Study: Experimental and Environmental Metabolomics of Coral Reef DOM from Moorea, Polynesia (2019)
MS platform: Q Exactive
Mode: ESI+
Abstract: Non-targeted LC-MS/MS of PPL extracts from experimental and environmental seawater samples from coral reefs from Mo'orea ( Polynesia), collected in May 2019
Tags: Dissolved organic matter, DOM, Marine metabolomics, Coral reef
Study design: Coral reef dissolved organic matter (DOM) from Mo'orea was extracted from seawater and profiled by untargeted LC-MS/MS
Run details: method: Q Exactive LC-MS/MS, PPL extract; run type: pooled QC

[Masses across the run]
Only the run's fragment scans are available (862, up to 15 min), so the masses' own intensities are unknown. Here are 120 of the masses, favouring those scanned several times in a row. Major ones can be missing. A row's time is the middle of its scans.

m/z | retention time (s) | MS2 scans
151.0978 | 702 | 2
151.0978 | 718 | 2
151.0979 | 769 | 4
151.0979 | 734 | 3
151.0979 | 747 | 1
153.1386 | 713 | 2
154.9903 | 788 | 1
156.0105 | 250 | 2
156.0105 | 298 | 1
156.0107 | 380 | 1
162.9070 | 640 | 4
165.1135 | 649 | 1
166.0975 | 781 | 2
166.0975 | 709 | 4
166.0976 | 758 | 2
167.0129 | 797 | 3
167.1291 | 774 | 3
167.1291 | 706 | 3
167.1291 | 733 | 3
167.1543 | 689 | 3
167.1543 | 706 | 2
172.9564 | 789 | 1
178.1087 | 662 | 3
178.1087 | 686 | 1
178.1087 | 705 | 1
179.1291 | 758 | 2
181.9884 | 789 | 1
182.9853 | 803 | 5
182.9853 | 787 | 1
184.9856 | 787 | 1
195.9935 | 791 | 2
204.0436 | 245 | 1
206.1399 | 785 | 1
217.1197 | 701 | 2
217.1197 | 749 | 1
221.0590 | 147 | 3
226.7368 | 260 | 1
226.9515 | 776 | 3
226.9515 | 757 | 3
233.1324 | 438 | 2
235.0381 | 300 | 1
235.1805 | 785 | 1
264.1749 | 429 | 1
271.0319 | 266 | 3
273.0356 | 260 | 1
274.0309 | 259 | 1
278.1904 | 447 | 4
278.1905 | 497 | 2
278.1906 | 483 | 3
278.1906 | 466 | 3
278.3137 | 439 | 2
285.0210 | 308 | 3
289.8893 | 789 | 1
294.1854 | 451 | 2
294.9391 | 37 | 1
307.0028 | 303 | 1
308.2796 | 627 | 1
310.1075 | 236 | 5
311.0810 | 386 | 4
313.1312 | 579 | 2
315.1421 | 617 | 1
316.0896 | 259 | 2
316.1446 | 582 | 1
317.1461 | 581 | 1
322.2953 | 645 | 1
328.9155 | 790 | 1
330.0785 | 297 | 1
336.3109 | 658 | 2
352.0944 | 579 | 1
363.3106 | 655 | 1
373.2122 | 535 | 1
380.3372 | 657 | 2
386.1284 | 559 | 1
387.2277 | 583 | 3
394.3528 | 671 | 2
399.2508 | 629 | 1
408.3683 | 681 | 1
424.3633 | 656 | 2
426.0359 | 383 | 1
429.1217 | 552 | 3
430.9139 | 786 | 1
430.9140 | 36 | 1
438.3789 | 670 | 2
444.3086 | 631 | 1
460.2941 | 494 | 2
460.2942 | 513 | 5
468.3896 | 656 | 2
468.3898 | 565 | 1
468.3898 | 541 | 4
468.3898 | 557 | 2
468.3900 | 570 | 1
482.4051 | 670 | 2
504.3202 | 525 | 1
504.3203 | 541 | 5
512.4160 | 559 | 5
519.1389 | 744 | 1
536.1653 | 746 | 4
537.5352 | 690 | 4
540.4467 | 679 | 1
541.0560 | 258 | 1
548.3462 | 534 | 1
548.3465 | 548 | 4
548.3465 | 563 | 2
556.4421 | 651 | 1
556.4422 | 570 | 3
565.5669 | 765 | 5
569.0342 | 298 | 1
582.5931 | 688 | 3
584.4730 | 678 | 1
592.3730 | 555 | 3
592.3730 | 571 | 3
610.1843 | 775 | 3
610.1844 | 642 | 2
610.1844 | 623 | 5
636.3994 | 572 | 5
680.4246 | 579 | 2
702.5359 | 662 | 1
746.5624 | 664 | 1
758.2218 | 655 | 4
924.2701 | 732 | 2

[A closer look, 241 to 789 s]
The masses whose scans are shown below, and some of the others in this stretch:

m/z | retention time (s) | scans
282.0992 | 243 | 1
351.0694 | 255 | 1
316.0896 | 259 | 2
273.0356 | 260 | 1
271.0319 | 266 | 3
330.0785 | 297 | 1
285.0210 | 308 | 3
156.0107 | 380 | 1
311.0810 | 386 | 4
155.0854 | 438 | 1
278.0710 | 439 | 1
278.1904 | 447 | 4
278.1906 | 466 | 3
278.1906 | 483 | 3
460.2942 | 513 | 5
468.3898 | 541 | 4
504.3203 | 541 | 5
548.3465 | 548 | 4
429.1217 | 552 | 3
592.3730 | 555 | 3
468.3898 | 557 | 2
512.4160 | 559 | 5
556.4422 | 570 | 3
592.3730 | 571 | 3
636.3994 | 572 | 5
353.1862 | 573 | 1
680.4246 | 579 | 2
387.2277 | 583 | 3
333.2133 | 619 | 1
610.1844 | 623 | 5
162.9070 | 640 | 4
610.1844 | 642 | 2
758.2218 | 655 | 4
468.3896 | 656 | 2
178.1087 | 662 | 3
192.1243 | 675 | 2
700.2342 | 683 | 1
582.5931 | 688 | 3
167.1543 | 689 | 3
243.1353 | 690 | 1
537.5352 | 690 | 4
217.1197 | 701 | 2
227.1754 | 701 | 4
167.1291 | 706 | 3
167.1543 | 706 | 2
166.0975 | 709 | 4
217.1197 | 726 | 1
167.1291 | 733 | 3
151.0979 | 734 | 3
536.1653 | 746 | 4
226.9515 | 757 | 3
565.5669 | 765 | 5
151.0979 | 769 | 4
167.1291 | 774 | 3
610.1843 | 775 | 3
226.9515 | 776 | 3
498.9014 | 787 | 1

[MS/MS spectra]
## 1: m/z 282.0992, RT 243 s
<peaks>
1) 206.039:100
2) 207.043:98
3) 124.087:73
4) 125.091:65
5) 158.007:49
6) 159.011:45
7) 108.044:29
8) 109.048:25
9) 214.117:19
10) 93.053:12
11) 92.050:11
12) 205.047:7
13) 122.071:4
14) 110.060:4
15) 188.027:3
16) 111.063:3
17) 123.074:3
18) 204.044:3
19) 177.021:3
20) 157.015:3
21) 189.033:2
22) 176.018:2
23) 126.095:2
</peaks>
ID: Low-mass fragments fit 124.087 C6H10N3+, 108.044 C6H6NO+, 92.050 C6H6N+.

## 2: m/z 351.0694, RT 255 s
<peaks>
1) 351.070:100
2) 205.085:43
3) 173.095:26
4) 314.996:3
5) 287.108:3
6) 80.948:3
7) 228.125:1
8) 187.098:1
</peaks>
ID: No confident match or formula.

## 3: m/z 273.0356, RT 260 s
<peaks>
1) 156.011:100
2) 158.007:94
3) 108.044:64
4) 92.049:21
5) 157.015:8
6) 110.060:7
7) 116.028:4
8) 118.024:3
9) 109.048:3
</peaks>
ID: C10H13N2O3S2+; most likely C10H12N2O3S2 as [M+H]+. No structure assigned.
Peak formulas, by exact mass: 92.049 = C6H6N+; 108.044 = C6H6NO+; 110.060 = C6H8NO+; 156.011 = C6H6NO2S+
Candidates for C10H12N2O3S2 [M+H]+, with the chance of each: Nc1ccc(S(=O)(=O)NC2CCSC2=O)cc1 (in silico) 0.18; not listed 0.82

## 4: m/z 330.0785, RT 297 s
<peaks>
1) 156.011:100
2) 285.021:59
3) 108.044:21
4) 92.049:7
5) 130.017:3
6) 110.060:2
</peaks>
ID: Neutral losses: C2H7N to 285.021. Low-mass fragments fit 108.044 C6H6NO+, 92.049 C6H6N+. Candidate ion formulas, none certain: C9H20N3O6S2+ 0.46.

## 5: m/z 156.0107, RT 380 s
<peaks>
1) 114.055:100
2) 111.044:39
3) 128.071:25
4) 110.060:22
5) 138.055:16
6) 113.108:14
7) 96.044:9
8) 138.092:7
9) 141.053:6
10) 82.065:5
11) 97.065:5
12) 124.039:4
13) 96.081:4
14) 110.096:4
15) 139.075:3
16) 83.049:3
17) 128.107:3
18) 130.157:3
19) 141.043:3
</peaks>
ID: Low-mass fragments fit 96.044 C5H6NO+.

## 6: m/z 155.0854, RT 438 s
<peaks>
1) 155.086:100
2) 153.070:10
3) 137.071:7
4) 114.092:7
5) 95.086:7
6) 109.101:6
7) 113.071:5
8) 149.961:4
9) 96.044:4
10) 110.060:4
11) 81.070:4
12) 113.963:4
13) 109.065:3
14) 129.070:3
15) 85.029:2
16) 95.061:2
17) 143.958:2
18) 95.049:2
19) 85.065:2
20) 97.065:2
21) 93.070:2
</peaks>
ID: Ion formula probably C12H11+.

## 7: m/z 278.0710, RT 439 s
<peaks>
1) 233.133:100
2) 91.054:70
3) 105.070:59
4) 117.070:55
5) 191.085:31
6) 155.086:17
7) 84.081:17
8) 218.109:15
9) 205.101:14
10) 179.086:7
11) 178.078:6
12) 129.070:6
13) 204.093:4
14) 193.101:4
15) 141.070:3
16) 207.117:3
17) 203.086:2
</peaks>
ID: Low-mass fragments fit 129.070 C10H9+, 117.070 C9H9+, 105.070 C8H9+, 91.054 C7H7+, 84.081 C5H10N+. Often a marker: 91.054 (benzyl or tropylium), 84.081 (lysine or pipecolate immonium); isomers are possible.

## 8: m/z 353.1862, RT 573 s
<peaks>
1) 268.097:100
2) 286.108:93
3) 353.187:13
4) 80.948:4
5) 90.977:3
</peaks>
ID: C21H25N2O3+; most likely C21H24N2O3 as [M+H]+. No structure assigned. A better scan would help confirm this.
Peak formulas, by exact mass: 268.097 = C16H14NO3+; 353.187 = C21H25N2O3+ precursor
Candidates for C21H24N2O3 [M+H]+, with the chance of each: O=C(c1cc2cc3c4c(c2oc1=O)CCCN4CCC3)N1CCCCC1 0.32; not listed 0.68

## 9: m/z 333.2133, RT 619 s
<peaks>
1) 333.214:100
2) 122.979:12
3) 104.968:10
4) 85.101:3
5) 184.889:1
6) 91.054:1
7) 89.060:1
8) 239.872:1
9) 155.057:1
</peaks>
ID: Low-mass fragments fit 91.054 C7H7+, 89.060 C4H9O2+, 85.101 C6H13+.

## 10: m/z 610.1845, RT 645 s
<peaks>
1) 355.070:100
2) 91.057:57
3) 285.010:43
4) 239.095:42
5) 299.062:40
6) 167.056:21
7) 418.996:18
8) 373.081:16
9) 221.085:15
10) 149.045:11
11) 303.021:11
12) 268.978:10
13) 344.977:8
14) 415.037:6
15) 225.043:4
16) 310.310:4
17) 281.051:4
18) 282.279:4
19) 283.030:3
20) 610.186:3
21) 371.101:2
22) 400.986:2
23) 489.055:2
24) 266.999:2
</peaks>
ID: Reads as siloxane background ion.

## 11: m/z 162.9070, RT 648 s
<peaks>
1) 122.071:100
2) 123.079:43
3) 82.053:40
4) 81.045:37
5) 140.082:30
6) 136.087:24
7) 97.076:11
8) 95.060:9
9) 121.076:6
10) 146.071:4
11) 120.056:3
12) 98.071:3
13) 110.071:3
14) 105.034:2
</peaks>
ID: No confident match or formula.

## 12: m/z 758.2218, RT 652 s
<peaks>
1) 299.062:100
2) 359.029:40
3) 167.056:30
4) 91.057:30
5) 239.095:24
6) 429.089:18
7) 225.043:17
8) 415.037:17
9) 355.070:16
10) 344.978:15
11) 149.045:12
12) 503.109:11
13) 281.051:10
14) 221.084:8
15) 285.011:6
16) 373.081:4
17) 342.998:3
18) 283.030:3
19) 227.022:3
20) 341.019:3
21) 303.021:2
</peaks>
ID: Reads as siloxane background ion.

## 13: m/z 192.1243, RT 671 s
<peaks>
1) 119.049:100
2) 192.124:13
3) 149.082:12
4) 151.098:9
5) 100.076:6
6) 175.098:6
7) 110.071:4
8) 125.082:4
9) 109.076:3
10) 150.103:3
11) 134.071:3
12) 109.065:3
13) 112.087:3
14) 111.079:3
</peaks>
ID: Ion formula probably C9H14N5+.

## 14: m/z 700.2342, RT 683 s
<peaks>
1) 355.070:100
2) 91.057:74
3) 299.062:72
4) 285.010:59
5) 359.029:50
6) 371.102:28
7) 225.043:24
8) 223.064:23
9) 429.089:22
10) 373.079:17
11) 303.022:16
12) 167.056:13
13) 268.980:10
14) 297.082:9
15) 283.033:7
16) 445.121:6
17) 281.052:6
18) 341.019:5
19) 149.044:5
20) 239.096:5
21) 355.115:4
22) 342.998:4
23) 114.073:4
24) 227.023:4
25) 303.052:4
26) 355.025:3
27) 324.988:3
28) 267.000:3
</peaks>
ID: Reads as siloxane background ion.

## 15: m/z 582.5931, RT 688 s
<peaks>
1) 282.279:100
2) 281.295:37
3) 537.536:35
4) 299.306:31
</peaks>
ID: C36H76N3O2+; most likely C36H72N2O2 as [M+NH4]+. No structure assigned.
Peak formulas, by exact mass: 281.295 = C18H37N2+; 282.279 = C18H36NO+; 299.306 = C18H39N2O+; 537.536 = C34H69N2O2+
Candidates for C36H72N2O2 [M+NH4]+, with the chance of each: N-[2-(hexadecanoylamino)ethyl]octadecanamide, CCCCCCCCCCCCCCCCCC(=O)NCCNC(=O)CCCCCCCCCCCCCCC 0.62; not listed 0.38

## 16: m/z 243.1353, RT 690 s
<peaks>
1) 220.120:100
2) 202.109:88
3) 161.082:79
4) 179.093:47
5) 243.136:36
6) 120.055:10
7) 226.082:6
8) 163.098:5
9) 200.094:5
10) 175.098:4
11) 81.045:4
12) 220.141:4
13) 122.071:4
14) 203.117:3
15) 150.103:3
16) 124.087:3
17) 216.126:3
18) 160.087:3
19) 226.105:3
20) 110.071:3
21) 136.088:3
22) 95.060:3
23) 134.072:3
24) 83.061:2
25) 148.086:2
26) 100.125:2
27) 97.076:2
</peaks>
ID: Composition C12H15N6+; not identified further. This ion alone may not settle the call.
Peak formulas, by exact mass: 81.045 = C4H5N2+; 120.055 = C6H6N3+; 161.082 = C8H9N4+; 163.098 = C8H11N4+; 175.098 = C9H11N4+; 200.094 = C10H10N5+; 202.109 = C10H12N5+; 243.136 = C12H15N6+ precursor

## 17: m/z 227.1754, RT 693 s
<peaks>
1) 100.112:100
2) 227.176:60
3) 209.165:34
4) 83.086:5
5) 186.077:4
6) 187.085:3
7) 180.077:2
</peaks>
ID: [M+H]+ of C12H22N2O2; best candidate, uncertain: 1,8-diazacyclotetradecane-2,7-dione, O=C1CCCCC(=O)NCCCCCCN1.
Peak formulas, by exact mass: 83.086 = C6H11+; 100.112 = C6H14N+; 209.165 = C12H21N2O+; 227.176 = C12H23N2O2+ precursor
Candidates for C12H22N2O2 [M+H]+, with the chance of each: 1,8-diazacyclotetradecane-2,7-dione, O=C1CCCCC(=O)NCCCCCCN1 0.63; not listed 0.37

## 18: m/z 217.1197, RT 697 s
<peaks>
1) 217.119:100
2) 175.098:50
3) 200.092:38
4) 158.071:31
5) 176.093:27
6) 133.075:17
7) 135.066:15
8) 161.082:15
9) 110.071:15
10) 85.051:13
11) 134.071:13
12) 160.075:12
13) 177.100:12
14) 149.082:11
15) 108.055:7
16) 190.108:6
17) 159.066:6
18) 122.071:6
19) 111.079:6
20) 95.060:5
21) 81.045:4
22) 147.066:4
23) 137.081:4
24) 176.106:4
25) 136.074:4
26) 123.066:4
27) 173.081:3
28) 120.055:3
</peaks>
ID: Ion formula probably C10H13N6+.
Peak formulas, by exact mass: 81.045 = C4H5N2+; 95.060 = C5H7N2+; 108.055 = C5H6N3+; 110.071 = C5H8N3+; 120.055 = C6H6N3+; 122.071 = C6H8N3+; 123.066 = C5H7N4+; 133.075 = C8H9N2+; 134.071 = C7H8N3+; 135.066 = C6H7N4+; 147.066 = C7H7N4+; 149.082 = C7H9N4+; 158.071 = C9H8N3+; 160.075 = C8H8N4+•; 161.082 = C8H9N4+; 175.098 = C9H11N4+; 176.093 = C8H10N5+; 190.108 = C9H12N5+; 200.092 = C10H10N5+; 217.119 = C10H13N6+ precursor

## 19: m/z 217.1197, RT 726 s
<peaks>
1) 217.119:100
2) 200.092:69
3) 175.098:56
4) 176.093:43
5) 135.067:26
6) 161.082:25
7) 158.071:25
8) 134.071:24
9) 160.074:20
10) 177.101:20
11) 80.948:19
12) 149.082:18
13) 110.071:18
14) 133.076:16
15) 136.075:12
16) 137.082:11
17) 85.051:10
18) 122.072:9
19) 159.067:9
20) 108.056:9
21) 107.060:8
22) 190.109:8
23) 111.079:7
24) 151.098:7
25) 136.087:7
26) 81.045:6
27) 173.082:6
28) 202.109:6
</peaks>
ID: Ion formula probably C10H13N6+.
Peak formulas, by exact mass: 81.045 = C4H5N2+; 107.060 = C6H7N2+; 108.056 = C5H6N3+; 110.071 = C5H8N3+; 122.072 = C6H8N3+; 133.076 = C8H9N2+; 134.071 = C7H8N3+; 135.067 = C6H7N4+; 136.075 = C6H8N4+•; 136.087 = C7H10N3+; 137.082 = C6H9N4+; 149.082 = C7H9N4+; 151.098 = C7H11N4+; 158.071 = C9H8N3+; 159.067 = C8H7N4+; 160.074 = C8H8N4+•; 161.082 = C8H9N4+; 173.082 = C9H9N4+; 175.098 = C9H11N4+; 176.093 = C8H10N5+; 177.101 = C8H11N5+•; 190.109 = C9H12N5+; 217.119 = C10H13N6+ precursor

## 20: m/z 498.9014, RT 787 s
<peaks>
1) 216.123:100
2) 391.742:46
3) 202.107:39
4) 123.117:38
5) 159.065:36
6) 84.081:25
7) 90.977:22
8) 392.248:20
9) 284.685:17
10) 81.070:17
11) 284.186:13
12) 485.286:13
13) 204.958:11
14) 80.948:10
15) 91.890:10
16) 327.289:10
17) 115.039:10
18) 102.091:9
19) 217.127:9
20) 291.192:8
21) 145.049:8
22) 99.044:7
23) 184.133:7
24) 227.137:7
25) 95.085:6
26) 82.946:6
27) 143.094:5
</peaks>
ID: Reads as salt cluster ion. A better scan would help confirm this.

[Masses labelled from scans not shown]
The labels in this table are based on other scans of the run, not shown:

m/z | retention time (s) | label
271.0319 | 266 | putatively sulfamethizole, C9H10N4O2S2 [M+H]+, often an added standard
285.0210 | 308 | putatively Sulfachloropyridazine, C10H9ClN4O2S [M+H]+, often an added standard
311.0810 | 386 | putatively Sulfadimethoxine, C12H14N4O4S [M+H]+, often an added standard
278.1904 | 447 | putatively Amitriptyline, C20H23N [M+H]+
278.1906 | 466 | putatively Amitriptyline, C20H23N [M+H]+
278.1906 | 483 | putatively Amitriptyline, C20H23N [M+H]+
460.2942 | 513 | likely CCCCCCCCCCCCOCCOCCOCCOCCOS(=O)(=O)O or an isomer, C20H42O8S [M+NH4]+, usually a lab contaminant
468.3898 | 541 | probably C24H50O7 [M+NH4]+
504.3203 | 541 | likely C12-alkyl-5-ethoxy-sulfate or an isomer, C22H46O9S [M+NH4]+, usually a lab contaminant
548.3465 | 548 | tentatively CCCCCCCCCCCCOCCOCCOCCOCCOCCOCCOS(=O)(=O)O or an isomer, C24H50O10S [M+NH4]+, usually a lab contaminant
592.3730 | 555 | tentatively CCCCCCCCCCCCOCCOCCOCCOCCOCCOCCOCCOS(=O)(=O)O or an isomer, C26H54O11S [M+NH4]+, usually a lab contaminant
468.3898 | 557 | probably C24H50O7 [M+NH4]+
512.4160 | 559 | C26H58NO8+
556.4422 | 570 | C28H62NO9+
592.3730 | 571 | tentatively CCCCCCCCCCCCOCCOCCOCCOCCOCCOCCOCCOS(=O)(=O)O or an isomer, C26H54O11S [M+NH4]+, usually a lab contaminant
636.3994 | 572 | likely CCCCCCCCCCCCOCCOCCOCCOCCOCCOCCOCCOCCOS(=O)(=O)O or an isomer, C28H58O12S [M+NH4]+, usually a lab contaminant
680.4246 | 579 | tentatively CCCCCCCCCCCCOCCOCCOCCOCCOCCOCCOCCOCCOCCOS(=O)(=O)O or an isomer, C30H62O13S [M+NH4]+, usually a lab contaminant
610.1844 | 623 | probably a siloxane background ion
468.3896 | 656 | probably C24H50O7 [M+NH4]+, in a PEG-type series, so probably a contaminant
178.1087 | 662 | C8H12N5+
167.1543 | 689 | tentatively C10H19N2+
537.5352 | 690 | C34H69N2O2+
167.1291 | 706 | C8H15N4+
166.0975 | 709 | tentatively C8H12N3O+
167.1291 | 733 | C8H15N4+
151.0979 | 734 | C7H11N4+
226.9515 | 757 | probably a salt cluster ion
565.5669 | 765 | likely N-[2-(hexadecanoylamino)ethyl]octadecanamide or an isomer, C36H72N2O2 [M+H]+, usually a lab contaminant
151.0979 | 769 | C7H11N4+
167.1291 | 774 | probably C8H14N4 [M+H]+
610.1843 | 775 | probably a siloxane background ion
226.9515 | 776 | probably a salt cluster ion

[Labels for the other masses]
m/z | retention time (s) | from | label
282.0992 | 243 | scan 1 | unlabelled
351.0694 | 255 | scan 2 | unlabelled
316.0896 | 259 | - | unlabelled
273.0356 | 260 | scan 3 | probably C10H12N2O3S2 [M+H]+
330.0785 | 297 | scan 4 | unlabelled
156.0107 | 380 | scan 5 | unlabelled
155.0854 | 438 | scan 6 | tentatively C12H11+
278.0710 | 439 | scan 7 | unlabelled
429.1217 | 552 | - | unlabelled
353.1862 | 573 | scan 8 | probably C21H24N2O3 [M+H]+
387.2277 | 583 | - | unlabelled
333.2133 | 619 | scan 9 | unlabelled
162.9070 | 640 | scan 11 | unlabelled
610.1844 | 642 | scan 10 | probably a siloxane background ion
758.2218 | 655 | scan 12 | probably a siloxane background ion
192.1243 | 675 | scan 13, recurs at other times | tentatively C9H14N5+ (perhaps background, or a peak's tail)
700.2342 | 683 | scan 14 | probably a siloxane background ion
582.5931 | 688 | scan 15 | probably C36H72N2O2 [M+NH4]+
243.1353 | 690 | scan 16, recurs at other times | probably C12H15N6+ (perhaps background, or a peak's tail)
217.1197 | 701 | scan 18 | tentatively C10H13N6+
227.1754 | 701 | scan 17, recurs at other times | tentatively 1,8-diazacyclotetradecane-2,7-dione, C12H22N2O2 [M+H]+, usually a lab contaminant (perhaps background, or a peak's tail)
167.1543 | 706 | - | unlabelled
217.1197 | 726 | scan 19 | tentatively C10H13N6+
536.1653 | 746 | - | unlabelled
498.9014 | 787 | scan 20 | probably a salt cluster ion